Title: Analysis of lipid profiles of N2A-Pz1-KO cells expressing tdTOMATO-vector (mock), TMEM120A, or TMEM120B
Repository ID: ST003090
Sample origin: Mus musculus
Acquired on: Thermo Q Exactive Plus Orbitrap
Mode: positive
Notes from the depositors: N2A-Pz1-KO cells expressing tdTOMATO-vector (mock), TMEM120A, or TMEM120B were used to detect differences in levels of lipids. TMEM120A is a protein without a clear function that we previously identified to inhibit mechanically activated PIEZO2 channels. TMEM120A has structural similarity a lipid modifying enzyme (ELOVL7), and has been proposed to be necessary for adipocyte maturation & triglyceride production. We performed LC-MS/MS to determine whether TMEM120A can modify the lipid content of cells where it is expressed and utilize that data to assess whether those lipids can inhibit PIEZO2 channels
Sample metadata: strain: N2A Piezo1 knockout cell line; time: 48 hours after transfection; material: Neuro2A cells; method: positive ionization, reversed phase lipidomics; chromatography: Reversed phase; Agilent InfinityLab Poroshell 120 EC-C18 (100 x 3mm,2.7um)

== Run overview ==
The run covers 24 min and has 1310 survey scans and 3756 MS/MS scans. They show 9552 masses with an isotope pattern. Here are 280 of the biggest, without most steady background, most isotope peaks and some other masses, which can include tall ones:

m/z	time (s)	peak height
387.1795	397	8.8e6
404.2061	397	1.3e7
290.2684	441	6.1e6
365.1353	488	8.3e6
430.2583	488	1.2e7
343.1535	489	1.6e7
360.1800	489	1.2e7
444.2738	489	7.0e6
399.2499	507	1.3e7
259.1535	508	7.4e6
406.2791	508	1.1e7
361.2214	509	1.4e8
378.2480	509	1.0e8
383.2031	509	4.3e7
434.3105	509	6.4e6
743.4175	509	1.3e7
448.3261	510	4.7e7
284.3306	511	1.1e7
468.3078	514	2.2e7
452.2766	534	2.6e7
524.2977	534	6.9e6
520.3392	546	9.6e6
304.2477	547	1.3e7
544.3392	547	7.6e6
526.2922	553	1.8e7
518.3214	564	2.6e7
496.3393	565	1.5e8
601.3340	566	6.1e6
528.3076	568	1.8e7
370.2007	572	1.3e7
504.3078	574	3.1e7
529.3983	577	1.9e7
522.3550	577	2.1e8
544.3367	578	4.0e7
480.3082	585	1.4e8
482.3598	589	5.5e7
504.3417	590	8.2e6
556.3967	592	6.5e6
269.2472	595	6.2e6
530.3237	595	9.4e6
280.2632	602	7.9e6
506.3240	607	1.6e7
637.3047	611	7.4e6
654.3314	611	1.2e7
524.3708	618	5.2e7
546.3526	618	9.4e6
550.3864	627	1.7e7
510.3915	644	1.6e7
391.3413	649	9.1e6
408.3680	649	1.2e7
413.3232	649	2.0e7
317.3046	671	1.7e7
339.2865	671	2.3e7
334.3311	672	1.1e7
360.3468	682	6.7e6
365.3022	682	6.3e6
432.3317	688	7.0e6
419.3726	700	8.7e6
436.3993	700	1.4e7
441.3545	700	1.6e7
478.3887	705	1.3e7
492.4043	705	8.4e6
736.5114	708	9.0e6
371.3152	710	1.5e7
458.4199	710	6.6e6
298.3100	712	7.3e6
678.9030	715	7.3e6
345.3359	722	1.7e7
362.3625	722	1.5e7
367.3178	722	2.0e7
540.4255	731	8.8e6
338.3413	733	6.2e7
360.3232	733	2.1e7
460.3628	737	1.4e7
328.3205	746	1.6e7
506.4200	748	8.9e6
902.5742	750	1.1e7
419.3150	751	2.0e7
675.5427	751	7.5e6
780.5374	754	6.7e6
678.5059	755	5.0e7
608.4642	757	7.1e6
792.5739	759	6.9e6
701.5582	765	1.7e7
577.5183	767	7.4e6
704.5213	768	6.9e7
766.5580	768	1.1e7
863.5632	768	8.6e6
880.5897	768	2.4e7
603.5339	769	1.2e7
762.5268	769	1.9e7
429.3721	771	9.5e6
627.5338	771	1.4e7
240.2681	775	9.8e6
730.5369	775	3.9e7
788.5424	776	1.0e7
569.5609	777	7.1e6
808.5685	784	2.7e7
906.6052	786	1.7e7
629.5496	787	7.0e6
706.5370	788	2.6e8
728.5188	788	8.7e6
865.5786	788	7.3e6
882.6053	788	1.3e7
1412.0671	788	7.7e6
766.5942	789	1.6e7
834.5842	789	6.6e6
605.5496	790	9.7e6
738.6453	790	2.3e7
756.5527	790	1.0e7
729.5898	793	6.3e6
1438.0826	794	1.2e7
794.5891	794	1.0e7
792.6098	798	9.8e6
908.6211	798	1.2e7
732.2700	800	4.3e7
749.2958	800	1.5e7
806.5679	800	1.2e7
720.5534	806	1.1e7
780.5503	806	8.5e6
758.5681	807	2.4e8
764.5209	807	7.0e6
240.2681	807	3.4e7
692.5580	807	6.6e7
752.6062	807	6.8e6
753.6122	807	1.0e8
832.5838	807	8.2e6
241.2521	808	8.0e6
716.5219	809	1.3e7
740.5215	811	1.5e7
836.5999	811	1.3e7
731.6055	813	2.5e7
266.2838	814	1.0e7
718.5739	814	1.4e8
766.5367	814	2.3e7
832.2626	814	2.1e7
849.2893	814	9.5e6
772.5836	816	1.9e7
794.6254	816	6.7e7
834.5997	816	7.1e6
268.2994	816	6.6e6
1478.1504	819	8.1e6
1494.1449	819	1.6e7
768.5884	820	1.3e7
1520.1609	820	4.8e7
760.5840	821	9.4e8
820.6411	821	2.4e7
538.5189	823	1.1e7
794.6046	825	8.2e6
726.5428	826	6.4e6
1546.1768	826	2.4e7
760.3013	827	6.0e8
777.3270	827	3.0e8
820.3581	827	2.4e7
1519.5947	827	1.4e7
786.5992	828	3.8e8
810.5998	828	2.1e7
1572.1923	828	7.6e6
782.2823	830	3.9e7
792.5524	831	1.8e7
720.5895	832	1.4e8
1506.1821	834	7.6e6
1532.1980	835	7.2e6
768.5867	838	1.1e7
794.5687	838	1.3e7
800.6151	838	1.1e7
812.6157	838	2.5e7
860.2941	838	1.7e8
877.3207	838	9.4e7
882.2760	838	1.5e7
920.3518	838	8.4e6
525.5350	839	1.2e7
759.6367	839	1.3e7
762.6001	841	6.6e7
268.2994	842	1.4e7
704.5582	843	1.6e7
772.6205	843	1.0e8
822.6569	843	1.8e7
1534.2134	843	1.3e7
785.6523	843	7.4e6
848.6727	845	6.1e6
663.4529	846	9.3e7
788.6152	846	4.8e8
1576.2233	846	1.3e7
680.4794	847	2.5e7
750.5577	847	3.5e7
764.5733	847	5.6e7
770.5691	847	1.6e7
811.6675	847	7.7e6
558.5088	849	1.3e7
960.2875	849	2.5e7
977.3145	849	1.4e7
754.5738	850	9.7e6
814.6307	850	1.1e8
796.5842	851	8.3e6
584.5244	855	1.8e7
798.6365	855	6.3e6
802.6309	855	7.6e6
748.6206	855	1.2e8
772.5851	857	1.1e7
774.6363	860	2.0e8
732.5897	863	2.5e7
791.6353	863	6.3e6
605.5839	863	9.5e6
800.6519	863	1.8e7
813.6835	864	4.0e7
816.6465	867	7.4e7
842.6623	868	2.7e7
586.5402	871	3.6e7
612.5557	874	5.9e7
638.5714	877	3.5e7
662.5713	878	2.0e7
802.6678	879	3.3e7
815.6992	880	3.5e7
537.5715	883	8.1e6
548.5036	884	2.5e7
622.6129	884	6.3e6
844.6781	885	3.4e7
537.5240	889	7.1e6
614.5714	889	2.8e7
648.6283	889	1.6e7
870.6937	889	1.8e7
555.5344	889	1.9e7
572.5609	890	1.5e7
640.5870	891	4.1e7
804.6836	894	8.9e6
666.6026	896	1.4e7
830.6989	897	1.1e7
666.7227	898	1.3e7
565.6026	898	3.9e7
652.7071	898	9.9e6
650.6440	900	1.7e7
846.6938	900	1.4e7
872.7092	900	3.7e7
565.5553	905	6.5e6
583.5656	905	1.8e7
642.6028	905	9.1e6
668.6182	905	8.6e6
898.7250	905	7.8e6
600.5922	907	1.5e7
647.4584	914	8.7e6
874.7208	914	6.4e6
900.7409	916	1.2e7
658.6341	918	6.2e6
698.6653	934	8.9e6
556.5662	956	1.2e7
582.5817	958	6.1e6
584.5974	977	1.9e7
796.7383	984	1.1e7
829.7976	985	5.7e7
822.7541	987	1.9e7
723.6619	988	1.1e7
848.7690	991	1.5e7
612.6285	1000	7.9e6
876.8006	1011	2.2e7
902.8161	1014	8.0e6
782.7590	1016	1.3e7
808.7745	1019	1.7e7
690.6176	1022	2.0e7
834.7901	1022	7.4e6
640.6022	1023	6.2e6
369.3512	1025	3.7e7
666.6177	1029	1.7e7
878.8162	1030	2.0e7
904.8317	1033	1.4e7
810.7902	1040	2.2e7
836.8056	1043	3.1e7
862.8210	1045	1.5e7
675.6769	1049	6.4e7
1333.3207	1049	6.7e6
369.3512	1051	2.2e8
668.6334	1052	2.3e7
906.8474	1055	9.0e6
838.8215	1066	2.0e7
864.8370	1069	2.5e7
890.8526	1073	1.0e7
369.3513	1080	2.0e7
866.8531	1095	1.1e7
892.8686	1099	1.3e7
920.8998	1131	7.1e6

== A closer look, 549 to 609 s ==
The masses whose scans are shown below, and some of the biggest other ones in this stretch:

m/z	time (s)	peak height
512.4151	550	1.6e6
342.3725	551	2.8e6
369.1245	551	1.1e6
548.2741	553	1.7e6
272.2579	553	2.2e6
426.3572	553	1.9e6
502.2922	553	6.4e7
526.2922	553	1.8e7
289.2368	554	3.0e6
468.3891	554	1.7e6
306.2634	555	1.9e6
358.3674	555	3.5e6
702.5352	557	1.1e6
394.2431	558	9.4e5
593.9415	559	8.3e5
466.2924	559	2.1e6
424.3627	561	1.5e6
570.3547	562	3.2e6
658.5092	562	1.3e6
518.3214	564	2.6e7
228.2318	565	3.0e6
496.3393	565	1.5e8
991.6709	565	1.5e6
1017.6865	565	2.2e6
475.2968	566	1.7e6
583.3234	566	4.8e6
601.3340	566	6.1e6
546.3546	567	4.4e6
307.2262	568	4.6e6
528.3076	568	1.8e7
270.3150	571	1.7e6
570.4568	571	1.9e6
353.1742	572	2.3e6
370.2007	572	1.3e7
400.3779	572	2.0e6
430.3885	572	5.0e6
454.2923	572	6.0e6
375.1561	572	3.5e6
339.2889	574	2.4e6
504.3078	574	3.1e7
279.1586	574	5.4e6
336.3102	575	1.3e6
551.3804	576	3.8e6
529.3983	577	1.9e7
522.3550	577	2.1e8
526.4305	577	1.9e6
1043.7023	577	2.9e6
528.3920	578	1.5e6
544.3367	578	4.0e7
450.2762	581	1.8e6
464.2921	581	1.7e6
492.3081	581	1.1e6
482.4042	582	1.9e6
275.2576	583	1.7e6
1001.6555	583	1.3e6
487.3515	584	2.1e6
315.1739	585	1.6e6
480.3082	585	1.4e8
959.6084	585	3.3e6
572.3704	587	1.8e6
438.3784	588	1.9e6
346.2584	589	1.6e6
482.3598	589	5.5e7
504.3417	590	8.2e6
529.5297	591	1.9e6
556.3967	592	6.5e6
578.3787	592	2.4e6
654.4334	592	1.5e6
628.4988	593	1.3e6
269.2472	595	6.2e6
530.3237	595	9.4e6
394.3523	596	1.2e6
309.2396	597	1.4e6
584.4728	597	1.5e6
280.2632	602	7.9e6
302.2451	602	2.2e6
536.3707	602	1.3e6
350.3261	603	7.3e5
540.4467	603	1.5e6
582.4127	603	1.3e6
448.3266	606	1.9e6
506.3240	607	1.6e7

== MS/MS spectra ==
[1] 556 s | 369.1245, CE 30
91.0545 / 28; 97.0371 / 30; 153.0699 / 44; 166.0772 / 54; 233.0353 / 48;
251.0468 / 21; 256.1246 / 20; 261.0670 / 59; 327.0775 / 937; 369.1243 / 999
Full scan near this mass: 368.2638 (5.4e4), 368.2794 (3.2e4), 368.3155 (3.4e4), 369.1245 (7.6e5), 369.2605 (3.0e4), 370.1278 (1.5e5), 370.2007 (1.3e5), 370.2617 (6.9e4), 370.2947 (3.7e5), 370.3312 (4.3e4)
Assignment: C21H22O4P+; most likely C21H21O4P as [M+H]+. No structure assigned.

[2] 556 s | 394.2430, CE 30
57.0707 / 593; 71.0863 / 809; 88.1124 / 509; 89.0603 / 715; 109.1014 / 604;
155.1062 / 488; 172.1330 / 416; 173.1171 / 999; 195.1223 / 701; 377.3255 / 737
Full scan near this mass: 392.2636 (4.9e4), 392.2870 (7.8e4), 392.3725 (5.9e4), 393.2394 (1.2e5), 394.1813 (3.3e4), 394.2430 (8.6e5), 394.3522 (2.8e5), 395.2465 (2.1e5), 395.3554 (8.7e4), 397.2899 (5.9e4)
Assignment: Composition C19H38O6P+; not identified further. The selected precursor is its M+1 isotope peak. Estimated probability 0.93.

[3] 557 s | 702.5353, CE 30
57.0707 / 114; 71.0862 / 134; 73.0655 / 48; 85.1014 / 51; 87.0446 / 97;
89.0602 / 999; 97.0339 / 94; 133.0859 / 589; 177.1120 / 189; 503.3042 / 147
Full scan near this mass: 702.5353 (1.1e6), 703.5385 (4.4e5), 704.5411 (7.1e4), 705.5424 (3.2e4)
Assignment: C35H76NO12+; most likely C35H72O12 as [M+NH4]+. No structure assigned. Estimated probability 0.84. Likely class: Organooxygen compounds.
Candidates for C35H72O12 [M+NH4]+, with the chance of each:
  CCCCCCCCCCCCCOCCOCCOCCOCCOCCOCCOCCOCCOCCOCCOCCO (46%)
  CC(C)CCCCCCCCCCOCCOCCOCCOCCOCCOCCOCCOCCOCCOCCOCCO (4%)
  other (50%)
Fragment ions:
  m/z 177.1120 C8H17O4+
  m/z 133.0859 C6H13O3+
  m/z 89.0602 C4H9O2+
  m/z 87.0446 C4H7O2+
  m/z 85.1014 C6H13+
  m/z 73.0655 C4H9O+
  m/z 71.0862 C5H11+
  m/z 57.0707 C4H9+

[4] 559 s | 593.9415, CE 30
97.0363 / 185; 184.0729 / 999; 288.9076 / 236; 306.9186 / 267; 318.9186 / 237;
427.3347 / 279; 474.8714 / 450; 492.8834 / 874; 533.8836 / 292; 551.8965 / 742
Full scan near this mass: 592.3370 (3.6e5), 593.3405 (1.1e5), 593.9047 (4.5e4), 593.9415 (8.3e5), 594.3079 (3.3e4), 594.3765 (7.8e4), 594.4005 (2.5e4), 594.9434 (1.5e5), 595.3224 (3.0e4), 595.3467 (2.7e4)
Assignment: Reads as inorganic or metal-containing ion. Estimated probability 0.80.

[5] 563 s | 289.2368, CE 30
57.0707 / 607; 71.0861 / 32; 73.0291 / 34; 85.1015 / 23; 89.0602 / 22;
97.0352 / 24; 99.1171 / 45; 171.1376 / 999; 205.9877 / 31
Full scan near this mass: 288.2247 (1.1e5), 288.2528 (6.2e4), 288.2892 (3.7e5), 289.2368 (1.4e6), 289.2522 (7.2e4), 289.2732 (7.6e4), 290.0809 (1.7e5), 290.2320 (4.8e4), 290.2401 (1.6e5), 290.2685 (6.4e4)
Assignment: Tentatively 2-(2-butoxyethoxy)ethyl 2-ethylhexanoate, CCCCOCCOCCOC(=O)C(CC)CCCC (C16H32O4, [M+H]+). Estimated probability 0.52. Likely class: Fatty Acyls.
Candidates for C16H32O4 [M+H]+, with the chance of each:
  2-(2-butoxyethoxy)ethyl 2-ethylhexanoate, CCCCOCCOCCOC(=O)C(CC)CCCC (52%)
  other (48%)
Fragment ions:
  m/z 171.1376 C10H19O2+ (C6H14O2 lost)
  m/z 99.1171 C7H15+ (C9H18O4 lost)
  m/z 57.0707 C4H9+

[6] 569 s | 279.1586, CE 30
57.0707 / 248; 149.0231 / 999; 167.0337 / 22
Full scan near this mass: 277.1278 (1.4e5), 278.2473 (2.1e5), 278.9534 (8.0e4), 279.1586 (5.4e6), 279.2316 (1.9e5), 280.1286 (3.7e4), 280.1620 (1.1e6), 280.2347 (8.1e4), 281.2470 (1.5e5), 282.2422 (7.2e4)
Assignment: C16H23O4+; most likely C16H22O4 as [M+H]+. No structure assigned. Estimated probability 1.00. Likely class: Benzene and substituted derivatives.
Fragment ions:
  m/z 149.0231 C8H5O3+ (C8H18O lost)
  m/z 57.0707 C4H9+

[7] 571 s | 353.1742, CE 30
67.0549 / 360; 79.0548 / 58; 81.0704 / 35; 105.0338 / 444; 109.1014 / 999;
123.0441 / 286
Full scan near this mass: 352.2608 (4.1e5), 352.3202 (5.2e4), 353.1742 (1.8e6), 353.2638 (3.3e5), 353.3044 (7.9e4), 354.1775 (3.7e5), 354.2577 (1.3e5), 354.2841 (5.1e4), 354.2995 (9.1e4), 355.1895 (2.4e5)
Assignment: C22H25O4+; most likely C22H24O4 as [M+H]+. No structure assigned. Estimated probability 0.92. Likely class: Benzene and substituted derivatives.
Candidates for C22H24O4 [M+H]+, with the chance of each:
  [4-(benzoyloxymethyl)cyclohexyl]methyl benzoate, O=C(OCC1CCC(COC(=O)c2ccccc2)CC1)c1ccccc1 (21%)
  O=C(OCC1CCCCC1COC(=O)c1ccccc1)c1ccccc1 (in silico) (5%)
  [3-(benzoyloxymethyl)cyclohexyl]methyl benzoate, O=C(OCC1CCCC(COC(=O)c2ccccc2)C1)c1ccccc1 (4%)
  other (70%)
Fragment ions:
  m/z 123.0441 C7H7O2+
  m/z 109.1014 C8H13+
  m/z 105.0338 C7H5O+
  m/z 79.0548 C6H7+
  m/z 67.0549 C5H7+

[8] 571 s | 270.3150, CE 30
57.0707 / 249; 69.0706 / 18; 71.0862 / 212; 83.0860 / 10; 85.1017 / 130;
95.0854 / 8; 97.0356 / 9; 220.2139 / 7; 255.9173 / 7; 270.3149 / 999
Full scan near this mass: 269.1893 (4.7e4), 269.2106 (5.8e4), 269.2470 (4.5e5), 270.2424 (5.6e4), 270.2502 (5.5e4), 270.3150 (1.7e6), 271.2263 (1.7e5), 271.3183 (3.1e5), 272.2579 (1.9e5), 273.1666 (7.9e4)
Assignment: Composition C18H40N+; not identified further. Estimated probability 1.00. Likely class: Organonitrogen compounds.
Fragment ions:
  m/z 270.3149 C18H40N+ precursor
  m/z 85.1017 C6H13+ (C12H27N lost)
  m/z 71.0862 C5H11+ (C13H29N lost)
  m/z 69.0706 C5H9+
  m/z 57.0707 C4H9+

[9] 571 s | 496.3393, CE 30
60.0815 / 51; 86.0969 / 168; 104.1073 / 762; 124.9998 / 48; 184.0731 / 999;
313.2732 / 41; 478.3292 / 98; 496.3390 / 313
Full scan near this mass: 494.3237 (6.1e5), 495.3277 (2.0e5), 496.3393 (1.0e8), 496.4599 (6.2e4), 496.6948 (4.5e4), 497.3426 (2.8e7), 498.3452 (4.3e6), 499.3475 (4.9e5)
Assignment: [M+H]+ of LPC 16:0, C24H50NO7P (rule-based lipid annotation). Branching and the place of the chain on the backbone are not determined.
Fragment ions:
  m/z 496.3390 C24H51NO7P+ precursor
  m/z 478.3292 C24H49NO6P+ (H2O lost)
  m/z 184.0731 C5H15NO4P+
  m/z 124.9998 C2H6O4P+
  m/z 104.1073 C5H14NO+
  m/z 86.0969 C5H12N+
  m/z 60.0815 C3H10N+

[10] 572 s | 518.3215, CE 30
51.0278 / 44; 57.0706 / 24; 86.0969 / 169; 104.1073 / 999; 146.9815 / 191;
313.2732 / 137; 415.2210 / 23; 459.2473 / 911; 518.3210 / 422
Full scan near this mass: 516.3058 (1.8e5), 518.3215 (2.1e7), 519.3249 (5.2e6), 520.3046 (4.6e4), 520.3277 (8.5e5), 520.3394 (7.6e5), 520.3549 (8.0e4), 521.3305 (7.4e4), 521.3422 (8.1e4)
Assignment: Comes out with scan 9, and the two masses fit one molecule, C24H50NO7P, as [M+H]+ there and [M+Na]+ here. C24H50NO7P, seen as [M+Na]+: LPC 16:0.
Fragment ions:
  m/z 518.3210 C24H50NNaO7P+ precursor
  m/z 146.9815 C2H5NaO4P+
  m/z 104.1073 C5H14NO+
  m/z 86.0969 C5H12N+

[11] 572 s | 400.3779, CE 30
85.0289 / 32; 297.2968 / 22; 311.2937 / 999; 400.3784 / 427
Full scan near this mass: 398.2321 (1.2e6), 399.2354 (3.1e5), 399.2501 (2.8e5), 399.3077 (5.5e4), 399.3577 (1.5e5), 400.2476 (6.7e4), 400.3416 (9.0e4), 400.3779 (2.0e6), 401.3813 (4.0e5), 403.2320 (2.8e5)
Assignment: C24H50NO3+; most likely C24H50NO3 as [M]+. No structure assigned.

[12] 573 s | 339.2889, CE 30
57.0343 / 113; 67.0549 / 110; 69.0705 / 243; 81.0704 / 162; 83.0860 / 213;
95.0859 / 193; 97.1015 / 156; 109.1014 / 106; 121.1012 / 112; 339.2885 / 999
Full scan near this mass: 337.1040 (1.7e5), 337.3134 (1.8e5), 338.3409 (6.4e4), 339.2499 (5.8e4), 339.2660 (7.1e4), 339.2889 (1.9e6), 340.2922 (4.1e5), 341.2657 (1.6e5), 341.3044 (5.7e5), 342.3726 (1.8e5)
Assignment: Composition C21H39O3+; not identified further. Estimated probability 1.00.
Fragment ions:
  m/z 339.2885 C21H39O3+ precursor
  m/z 121.1012 C9H13+
  m/z 109.1014 C8H13+
  m/z 97.1015 C7H13+
  m/z 95.0859 C7H11+
  m/z 83.0860 C6H11+
  m/z 81.0704 C6H9+
  m/z 69.0705 C5H9+
  m/z 67.0549 C5H7+
  m/z 57.0343 C3H5O+

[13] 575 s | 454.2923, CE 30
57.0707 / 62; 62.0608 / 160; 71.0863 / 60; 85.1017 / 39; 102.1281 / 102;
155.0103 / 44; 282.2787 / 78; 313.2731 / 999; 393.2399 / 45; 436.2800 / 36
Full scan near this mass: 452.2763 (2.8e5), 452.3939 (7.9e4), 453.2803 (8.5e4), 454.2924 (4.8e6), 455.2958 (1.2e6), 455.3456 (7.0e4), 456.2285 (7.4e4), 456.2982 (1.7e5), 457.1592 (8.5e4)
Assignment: Level 3: LPE 16:0 | C21H44NO7P | [M+H]+.
Fragment ions:
  m/z 393.2399 C19H38O6P+ (C2H7NO lost)
  m/z 155.0103 C3H8O5P+
  m/z 102.1281 C6H16N+
  m/z 71.0863 C5H11+
  m/z 62.0608 C2H8NO+
  m/z 57.0707 C4H9+

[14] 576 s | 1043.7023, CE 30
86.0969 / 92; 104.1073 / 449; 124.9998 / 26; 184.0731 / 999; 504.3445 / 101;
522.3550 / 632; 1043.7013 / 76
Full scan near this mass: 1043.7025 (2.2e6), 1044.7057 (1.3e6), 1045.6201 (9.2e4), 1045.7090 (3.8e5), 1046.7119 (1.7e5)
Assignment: Composition C52H105N2O14P2+; not identified further. Estimated probability 0.99. Likely class: Glycerophospholipids.
Fragment ions:
  m/z 1043.7013 C52H105N2O14P2+ precursor
  m/z 504.3445 C30H48O6+•
  m/z 184.0731 C5H15NO4P+
  m/z 104.1073 C5H14NO+
  m/z 86.0969 C5H12N+

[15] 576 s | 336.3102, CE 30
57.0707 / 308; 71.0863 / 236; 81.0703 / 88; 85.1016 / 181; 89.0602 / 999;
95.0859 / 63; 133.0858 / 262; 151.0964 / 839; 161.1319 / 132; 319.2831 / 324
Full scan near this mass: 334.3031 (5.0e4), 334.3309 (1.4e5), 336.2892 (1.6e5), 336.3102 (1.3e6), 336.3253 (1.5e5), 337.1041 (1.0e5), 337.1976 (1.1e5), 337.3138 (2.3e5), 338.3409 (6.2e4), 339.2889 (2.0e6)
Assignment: [M+NH4]+ of C18H38O4; probably Triethylene Glycol Monododecyl Ether, CCCCCCCCCCCCOCCOCCOCCO or a near isomer. Estimated probability 0.78. Likely class: Organooxygen compounds.
Fragment ions:
  m/z 151.0964 C6H15O4+ (C12H27N lost)
  m/z 95.0859 C7H11+
  m/z 85.1016 C6H13+
  m/z 81.0703 C6H9+
  m/z 71.0863 C5H11+
  m/z 57.0707 C4H9+

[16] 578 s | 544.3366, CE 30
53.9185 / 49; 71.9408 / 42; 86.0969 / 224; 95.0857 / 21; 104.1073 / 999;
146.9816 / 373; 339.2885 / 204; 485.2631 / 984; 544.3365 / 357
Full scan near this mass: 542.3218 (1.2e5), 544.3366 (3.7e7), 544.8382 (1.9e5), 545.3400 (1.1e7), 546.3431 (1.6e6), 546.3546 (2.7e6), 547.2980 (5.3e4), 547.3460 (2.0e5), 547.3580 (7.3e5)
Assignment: Lipid LPC 18:1 (C26H52NO7P, [M+Na]+), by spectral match. Class: lysophosphatidylcholine.
Fragment ions:
  m/z 544.3365 C26H52NNaO7P+ precursor
  m/z 339.2885 C19H40NaO3+
  m/z 146.9816 C2H5NaO4P+
  m/z 104.1073 C5H14NO+
  m/z 95.0857 C7H11+
  m/z 86.0969 C5H12N+

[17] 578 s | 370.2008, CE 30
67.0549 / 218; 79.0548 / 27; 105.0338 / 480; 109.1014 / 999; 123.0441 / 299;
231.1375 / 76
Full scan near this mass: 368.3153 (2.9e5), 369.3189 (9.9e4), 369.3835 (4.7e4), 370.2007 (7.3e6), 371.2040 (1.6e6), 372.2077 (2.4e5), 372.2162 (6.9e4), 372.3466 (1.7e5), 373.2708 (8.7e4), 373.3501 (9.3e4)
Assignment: Comes out with scan 7, and together they fit one molecule, C22H24O4, as [M+H]+ there and [M+NH4]+ here. The ion is then C22H28NO4+.
Fragment ions:
  m/z 123.0441 C7H7O2+
  m/z 109.1014 C8H13+
  m/z 105.0338 C7H5O+
  m/z 67.0549 C5H7+

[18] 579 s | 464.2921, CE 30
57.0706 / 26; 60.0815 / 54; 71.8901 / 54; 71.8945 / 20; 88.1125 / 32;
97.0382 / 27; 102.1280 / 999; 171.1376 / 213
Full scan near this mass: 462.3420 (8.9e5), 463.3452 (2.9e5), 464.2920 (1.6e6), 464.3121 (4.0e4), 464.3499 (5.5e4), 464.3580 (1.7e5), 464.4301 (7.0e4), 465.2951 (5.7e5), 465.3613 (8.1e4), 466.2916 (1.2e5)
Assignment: Small ions: 102.1280 C6H16N+. Candidate ion formulas, none certain: C26H43NO4P+, score 0.32.

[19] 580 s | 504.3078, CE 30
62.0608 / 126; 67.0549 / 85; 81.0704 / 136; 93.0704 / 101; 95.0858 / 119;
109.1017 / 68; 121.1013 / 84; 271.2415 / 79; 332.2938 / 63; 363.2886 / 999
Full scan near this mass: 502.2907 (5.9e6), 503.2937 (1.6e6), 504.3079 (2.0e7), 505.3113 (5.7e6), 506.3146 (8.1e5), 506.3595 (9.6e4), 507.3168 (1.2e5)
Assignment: Lipid: LPE 20:3 (C25H46NO7P, [M+H]+).
Fragment ions:
  m/z 121.1013 C9H13+
  m/z 109.1017 C8H13+
  m/z 95.0858 C7H11+
  m/z 93.0704 C7H9+
  m/z 81.0704 C6H9+
  m/z 67.0549 C5H7+
  m/z 62.0608 C2H8NO+

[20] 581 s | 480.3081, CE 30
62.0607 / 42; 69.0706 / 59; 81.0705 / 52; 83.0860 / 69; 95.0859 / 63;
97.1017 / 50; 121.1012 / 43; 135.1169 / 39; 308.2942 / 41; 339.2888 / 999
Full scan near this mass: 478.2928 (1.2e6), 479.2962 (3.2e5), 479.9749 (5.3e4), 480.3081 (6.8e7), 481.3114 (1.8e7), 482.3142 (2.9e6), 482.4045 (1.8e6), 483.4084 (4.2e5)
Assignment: Fragments are those of a lysophosphatidylethanolamine. Mass fits LPE 18:1, C23H46NO7P, as [M+H]+.
Fragment ions:
  m/z 121.1012 C9H13+
  m/z 97.1017 C7H13+
  m/z 95.0859 C7H11+
  m/z 83.0860 C6H11+
  m/z 81.0705 C6H9+
  m/z 69.0706 C5H9+
  m/z 62.0607 C2H8NO+

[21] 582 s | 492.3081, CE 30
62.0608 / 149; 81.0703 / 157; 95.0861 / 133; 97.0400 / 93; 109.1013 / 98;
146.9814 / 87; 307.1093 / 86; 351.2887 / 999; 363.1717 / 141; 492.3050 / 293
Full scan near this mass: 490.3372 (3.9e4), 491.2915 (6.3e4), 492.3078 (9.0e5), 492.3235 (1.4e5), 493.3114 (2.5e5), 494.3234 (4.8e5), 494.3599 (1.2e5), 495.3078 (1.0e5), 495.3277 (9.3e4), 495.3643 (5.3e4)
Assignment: Composition C24H47NO7P+; not identified further.

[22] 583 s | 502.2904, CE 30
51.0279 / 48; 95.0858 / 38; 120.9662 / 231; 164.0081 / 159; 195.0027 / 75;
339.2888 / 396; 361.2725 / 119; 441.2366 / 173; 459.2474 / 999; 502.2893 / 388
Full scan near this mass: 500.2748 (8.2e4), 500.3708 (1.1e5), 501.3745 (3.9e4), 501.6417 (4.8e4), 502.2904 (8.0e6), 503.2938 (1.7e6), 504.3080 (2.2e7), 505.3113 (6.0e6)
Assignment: Composition C23H46NNaO7P+; not identified further.

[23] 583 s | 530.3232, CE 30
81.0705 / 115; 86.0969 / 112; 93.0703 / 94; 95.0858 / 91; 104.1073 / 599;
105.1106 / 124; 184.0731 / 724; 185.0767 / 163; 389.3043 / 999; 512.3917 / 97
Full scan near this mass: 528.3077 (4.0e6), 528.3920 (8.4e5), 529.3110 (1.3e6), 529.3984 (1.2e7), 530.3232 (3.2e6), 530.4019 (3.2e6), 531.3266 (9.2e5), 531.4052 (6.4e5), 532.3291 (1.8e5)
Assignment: Composition C27H49NO7P+; not identified further. Estimated probability 0.92. Likely class: Glycerophospholipids. The spectrum may be mixed.
Fragment ions:
  m/z 184.0731 C5H15NO4P+
  m/z 104.1073 C5H14NO+
  m/z 95.0858 C7H11+
  m/z 93.0703 C7H9+
  m/z 86.0969 C5H12N+
  m/z 81.0705 C6H9+

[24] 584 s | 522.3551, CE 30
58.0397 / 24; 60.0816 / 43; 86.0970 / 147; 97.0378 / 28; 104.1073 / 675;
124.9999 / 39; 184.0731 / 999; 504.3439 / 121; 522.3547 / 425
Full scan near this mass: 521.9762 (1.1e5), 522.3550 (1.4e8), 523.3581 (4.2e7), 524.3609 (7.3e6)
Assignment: Comes out with scan 16, and the two masses fit one molecule, C26H52NO7P, as [M+Na]+ there and [M+H]+ here. LPC 18:1, C26H52NO7P, [M+H]+; lysophosphatidylcholine by its class-specific fragments.
Fragment ions:
  m/z 522.3547 C26H53NO7P+ precursor
  m/z 184.0731 C5H15NO4P+
  m/z 104.1073 C5H14NO+
  m/z 86.0970 C5H12N+
  m/z 60.0816 C3H10N+

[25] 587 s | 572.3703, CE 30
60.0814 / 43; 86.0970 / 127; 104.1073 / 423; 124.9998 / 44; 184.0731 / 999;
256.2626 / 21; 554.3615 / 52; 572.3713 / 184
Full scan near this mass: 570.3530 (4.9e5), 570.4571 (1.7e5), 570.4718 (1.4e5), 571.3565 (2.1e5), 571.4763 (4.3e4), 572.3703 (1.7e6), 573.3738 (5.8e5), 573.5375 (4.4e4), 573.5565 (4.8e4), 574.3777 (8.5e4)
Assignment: lysophosphatidylcholine; LPC 22:4; C30H54NO7P; [M+H]+.
Fragment ions:
  m/z 572.3713 C30H55NO7P+ precursor
  m/z 554.3615 C30H53NO6P+ (H2O lost)
  m/z 184.0731 C5H15NO4P+
  m/z 124.9998 C2H6O4P+
  m/z 104.1073 C5H14NO+
  m/z 86.0970 C5H12N+
  m/z 60.0814 C3H10N+

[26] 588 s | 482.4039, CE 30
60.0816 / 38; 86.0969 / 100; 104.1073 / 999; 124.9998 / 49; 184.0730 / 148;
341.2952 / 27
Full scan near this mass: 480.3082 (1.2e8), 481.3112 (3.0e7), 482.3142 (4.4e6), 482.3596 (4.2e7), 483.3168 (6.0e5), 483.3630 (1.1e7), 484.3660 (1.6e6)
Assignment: Best ion formula, uncertain: C25H56NO7+. Estimated probability 0.75. The spectrum may be mixed.

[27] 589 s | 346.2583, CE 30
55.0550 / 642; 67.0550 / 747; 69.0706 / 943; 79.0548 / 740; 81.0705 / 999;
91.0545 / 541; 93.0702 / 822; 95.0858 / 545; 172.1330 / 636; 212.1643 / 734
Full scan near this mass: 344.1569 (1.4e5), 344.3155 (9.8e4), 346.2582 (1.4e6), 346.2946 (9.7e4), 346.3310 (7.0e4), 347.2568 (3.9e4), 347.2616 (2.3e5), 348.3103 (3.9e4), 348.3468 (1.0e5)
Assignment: Composition C18H36NO5+; not identified further. Estimated probability 0.94.
Fragment ions:
  m/z 212.1643 C12H22NO2+ (C6H14O3 lost)
  m/z 172.1330 C9H18NO2+ (C9H18O3 lost)
  m/z 95.0858 C7H11+
  m/z 93.0702 C7H9+
  m/z 91.0545 C7H7+
  m/z 81.0705 C6H9+
  m/z 79.0548 C6H7+
  m/z 69.0706 C5H9+
  m/z 67.0550 C5H7+
  m/z 55.0550 C4H7+

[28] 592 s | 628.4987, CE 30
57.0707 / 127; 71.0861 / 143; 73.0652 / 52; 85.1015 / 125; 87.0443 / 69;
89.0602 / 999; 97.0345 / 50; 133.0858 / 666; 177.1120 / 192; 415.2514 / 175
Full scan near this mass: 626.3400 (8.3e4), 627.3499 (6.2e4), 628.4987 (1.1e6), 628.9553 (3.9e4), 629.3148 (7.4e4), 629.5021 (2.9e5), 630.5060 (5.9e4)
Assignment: C32H70NO10+; most likely C32H66O10 as [M+NH4]+. No structure assigned. Estimated probability 0.96. Likely class: Organooxygen compounds.
Candidates for C32H66O10 [M+NH4]+, with the chance of each:
  CCCCCCCCCCCCCCOCCOCCOCCOCCOCCOCCOCCOCCOCCO (50%)
  other (50%)
Fragment ions:
  m/z 177.1120 C8H17O4+
  m/z 133.0858 C6H13O3+
  m/z 89.0602 C4H9O2+
  m/z 87.0443 C4H7O2+
  m/z 85.1015 C6H13+
  m/z 73.0652 C4H9O+
  m/z 71.0861 C5H11+
  m/z 57.0707 C4H9+

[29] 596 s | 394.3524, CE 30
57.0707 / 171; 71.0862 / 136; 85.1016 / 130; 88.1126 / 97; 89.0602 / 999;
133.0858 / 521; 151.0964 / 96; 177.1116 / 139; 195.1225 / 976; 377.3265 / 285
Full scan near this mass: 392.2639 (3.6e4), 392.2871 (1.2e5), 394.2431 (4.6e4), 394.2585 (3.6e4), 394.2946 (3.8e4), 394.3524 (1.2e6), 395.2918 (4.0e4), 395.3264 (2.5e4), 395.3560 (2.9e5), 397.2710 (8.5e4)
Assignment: C21H48NO5+; most likely C21H44O5 as [M+NH4]+. No structure assigned. Estimated probability 0.98. Likely class: Organooxygen compounds.
Fragment ions:
  m/z 377.3265 C21H45O5+ (NH3 lost)
  m/z 195.1225 C8H19O5+ (C13H29N lost)
  m/z 151.0964 C6H15O4+
  m/z 85.1016 C6H13+
  m/z 71.0862 C5H11+
  m/z 57.0707 C4H9+

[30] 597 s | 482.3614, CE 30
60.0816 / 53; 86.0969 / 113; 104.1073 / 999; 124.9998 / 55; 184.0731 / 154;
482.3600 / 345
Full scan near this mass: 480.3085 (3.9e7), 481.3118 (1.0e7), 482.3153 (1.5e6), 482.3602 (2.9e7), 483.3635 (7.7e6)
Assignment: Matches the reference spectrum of LPC O-16:0: C24H52NO6P, ion [M+H]+.
Fragment ions:
  m/z 482.3600 C24H53NO6P+ precursor
  m/z 184.0731 C5H15NO4P+
  m/z 124.9998 C2H6O4P+
  m/z 104.1073 C5H14NO+
  m/z 86.0969 C5H12N+
  m/z 60.0816 C3H10N+

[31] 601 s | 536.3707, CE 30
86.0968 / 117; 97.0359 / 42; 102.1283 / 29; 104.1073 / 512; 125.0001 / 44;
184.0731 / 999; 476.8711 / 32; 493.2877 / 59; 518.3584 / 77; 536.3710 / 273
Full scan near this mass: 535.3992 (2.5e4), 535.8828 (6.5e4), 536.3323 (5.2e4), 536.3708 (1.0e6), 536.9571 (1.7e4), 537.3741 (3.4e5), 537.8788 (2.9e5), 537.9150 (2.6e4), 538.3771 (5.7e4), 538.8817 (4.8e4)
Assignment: lysophosphatidylcholine; LPC 19:1; C27H54NO7P; [M+H]+.
Fragment ions:
  m/z 536.3710 C27H55NO7P+ precursor
  m/z 184.0731 C5H15NO4P+
  m/z 125.0001 C2H6O4P+
  m/z 104.1073 C5H14NO+
  m/z 86.0968 C5H12N+

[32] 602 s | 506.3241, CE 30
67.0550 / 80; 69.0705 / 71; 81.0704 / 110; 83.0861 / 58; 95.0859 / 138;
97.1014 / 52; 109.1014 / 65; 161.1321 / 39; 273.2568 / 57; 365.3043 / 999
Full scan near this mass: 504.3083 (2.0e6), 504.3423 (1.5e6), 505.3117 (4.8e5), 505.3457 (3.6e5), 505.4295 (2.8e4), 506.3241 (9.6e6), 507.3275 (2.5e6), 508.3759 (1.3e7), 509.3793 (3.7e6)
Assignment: LPE 20:2, C25H48NO7P, [M+H]+; lysophosphatidylethanolamine by its class-specific fragments.
Fragment ions:
  m/z 109.1014 C8H13+
  m/z 97.1014 C7H13+
  m/z 95.0859 C7H11+
  m/z 83.0861 C6H11+
  m/z 81.0704 C6H9+
  m/z 69.0705 C5H9+
  m/z 67.0550 C5H7+

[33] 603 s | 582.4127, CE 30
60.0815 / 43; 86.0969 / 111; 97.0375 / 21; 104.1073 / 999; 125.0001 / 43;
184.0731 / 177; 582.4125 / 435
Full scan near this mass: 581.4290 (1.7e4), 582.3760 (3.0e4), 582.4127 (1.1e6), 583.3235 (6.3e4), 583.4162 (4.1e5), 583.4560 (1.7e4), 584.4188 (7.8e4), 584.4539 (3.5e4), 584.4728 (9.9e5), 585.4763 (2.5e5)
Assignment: Composition C29H61NO8P+; not identified further. Estimated probability 0.97. Likely class: Glycerophospholipids.
Fragment ions:
  m/z 582.4125 C29H61NO8P+ precursor
  m/z 184.0731 C5H15NO4P+
  m/z 125.0001 C2H6O4P+
  m/z 104.1073 C5H14NO+
  m/z 86.0969 C5H12N+
  m/z 60.0815 C3H10N+

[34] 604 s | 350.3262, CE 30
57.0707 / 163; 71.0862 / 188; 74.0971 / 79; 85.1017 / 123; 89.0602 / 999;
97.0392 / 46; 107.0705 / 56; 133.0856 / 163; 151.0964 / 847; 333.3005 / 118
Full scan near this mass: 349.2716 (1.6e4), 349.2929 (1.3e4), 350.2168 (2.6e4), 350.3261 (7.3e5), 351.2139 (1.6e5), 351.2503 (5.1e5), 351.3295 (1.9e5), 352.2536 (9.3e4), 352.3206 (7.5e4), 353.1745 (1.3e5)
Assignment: Tentatively 2-[2-(2-tridecoxyethoxy)ethoxy]ethanol, CCCCCCCCCCCCCOCCOCCOCCO or a related isomer (C19H40O4, [M+NH4]+). Estimated probability 0.58. Likely class: Organooxygen compounds.
Fragment ions:
  m/z 333.3005 C19H41O4+ (NH3 lost)
  m/z 151.0964 C6H15O4+ (C13H29N lost)
  m/z 107.0705 C4H11O3+
  m/z 85.1017 C6H13+
  m/z 71.0862 C5H11+
  m/z 57.0707 C4H9+

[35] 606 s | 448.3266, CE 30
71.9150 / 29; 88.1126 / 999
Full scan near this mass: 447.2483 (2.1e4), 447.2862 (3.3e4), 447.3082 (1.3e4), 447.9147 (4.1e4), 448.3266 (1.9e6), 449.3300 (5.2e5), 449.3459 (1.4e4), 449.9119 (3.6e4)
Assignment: Small ions: 88.1126 C5H14N+. Candidate ion formulas, none certain: C23H46NO7+, score 0.80.

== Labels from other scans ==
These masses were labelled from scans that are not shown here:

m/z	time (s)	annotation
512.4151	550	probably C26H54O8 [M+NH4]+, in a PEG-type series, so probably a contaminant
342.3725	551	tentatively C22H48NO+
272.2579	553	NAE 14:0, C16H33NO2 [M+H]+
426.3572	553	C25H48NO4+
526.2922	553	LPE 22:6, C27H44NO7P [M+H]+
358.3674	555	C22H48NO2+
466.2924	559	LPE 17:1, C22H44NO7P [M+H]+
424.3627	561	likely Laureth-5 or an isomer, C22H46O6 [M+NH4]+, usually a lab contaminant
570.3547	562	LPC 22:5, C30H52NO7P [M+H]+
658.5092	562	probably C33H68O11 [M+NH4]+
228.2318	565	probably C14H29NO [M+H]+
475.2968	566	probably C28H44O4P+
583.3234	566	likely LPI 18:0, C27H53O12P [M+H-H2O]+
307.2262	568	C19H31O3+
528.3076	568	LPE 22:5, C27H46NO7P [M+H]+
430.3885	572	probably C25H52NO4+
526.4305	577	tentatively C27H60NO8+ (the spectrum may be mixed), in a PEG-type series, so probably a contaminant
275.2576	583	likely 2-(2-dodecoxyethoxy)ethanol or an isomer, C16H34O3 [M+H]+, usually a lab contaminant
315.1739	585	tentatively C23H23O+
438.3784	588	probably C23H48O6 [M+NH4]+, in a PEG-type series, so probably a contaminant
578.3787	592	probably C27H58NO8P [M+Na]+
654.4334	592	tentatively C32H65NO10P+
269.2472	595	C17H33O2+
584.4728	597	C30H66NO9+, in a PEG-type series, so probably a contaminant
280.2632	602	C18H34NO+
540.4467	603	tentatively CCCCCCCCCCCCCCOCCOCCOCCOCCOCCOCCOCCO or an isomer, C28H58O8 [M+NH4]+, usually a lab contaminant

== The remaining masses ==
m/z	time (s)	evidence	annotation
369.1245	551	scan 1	probably C21H21O4P [M+H]+
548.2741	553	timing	probably [M+Na]+ of the molecule that gives 526.2922 (LPE 22:6)
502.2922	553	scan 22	probably C23H46NNaO7P+
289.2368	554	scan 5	tentatively 2-(2-butoxyethoxy)ethyl 2-ethylhexanoate, C16H32O4 [M+H]+, usually a lab contaminant
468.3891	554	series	probably an ethoxylated polymer, one of a series 44.026 Da apart in neutral mass
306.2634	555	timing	probably [M+NH4]+ of the molecule that gives 289.2368 (tentatively 2-(2-butoxyethoxy)ethyl 2-ethylhexanoate), usually a lab contaminant
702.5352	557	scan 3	probably C35H72O12 [M+NH4]+
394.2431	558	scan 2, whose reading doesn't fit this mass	not assigned
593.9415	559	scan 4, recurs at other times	probably an inorganic or metal-containing ion (perhaps background, or a peak's tail)
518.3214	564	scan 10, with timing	probably [M+Na]+ of the molecule that gives 496.3393 (LPC 16:0)
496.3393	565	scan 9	LPC 16:0, C24H50NO7P [M+H]+
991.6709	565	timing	probably [2M+H]+ of the molecule that gives 496.3393 (LPC 16:0)
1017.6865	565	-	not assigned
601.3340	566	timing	probably [M+H]+ of the molecule that gives 583.3234 (likely LPI 18:0)
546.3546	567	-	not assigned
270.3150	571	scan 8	C18H40N+
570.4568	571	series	probably an ethoxylated polymer, one of a series 44.026 Da apart in neutral mass
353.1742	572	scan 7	probably C22H24O4 [M+H]+
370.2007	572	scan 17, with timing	probably [M+NH4]+ of the molecule that gives 353.1742 (C22H24O4)
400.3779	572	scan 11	probably C24H50NO3 [M]+
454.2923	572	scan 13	LPE 16:0, C21H44NO7P [M+H]+
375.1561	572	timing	probably [M+Na]+ of the molecule that gives 353.1742 (C22H24O4)
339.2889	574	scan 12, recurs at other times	C21H39O3+ (perhaps background, or a peak's tail)
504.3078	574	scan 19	LPE 20:3, C25H46NO7P [M+H]+
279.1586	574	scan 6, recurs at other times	probably C16H22O4 [M+H]+ (perhaps background, or a peak's tail)
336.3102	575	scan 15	likely Triethylene Glycol Monododecyl Ether or an isomer, C18H38O4 [M+NH4]+, usually a lab contaminant
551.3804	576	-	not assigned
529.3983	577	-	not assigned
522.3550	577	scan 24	LPC 18:1, C26H52NO7P [M+H]+
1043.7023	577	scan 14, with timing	probably [2M+H]+ of the molecule that gives 522.3550 (LPC 18:1)
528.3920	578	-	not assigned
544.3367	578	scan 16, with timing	probably [M+Na]+ of the molecule that gives 522.3550 (LPC 18:1)
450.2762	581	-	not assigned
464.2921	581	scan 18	not assigned
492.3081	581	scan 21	probably C24H47NO7P+
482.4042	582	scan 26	tentatively C25H56NO7+ (the spectrum may be mixed), in a PEG-type series, so probably a contaminant
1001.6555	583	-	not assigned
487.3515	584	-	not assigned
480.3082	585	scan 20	LPE 18:1, C23H46NO7P [M+H]+
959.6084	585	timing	probably [2M+H]+ of the molecule that gives 480.3082 (LPE 18:1)
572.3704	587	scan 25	LPC 22:4, C30H54NO7P [M+H]+
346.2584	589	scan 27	C18H36NO5+
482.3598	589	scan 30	putatively LPC O-16:0, C24H52NO6P [M+H]+
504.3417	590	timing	probably [M+Na]+ of the molecule that gives 482.3598 (putatively LPC O-16:0)
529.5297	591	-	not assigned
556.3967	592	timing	probably [M+H]+ of the molecule that gives 578.3787 (C27H58NO8P)
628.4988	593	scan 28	probably C32H66O10 [M+NH4]+, in a PEG-type series, so probably a contaminant
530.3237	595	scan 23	C27H49NO7P+ (the spectrum may be mixed)
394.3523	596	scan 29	probably C21H44O5 [M+NH4]+, in a PEG-type series, so probably a contaminant
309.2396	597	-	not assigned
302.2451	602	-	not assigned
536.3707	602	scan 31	LPC 19:1, C27H54NO7P [M+H]+
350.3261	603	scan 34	tentatively 2-[2-(2-tridecoxyethoxy)ethoxy]ethanol or an isomer, C19H40O4 [M+NH4]+, usually a lab contaminant
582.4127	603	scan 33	C29H61NO8P+
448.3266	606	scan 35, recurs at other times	not assigned (perhaps background, or a peak's tail)
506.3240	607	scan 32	LPE 20:2, C25H48NO7P [M+H]+

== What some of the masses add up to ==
- At 553 s, 2 masses probably come from one molecule, LPE 22:6 (C27H44NO7P): 526.2922 [M+H]+ and 548.2741 [M+Na]+.
- At 554 s, 2 masses probably come from one molecule, tentatively 2-(2-butoxyethoxy)ethyl 2-ethylhexanoate (C16H32O4), usually a lab contaminant: 289.2368 [M+H]+ and 306.2634 [M+NH4]+.
- At 565 s, 3 masses probably come from one molecule, LPC 16:0 (C24H50NO7P): 496.3393 [M+H]+, 518.3214 [M+Na]+ and 991.6709 [2M+H]+.
- At 566 s, 2 masses probably come from one molecule, likely LPI 18:0 (C27H53O12P): 583.3234 [M+H-H2O]+ and 601.3340 [M+H]+.
- At 572 s, 3 masses probably come from one molecule, C22H24O4: 353.1742 [M+H]+, 375.1561 [M+Na]+ and 370.2007 [M+NH4]+.
- At 577 s, 3 masses probably come from one molecule, LPC 18:1 (C26H52NO7P): 522.3550 [M+H]+, 544.3367 [M+Na]+ and 1043.7023 [2M+H]+.
- At 585 s, 2 masses probably come from one molecule, LPE 18:1 (C23H46NO7P): 480.3082 [M+H]+ and 959.6084 [2M+H]+.
- At 589 s, 2 masses probably come from one molecule, putatively LPC O-16:0 (C24H52NO6P): 482.3598 [M+H]+ and 504.3417 [M+Na]+.
- At 592 s, 2 masses probably come from one molecule, C27H58NO8P: 578.3787 [M+Na]+ and 556.3967 [M+H]+.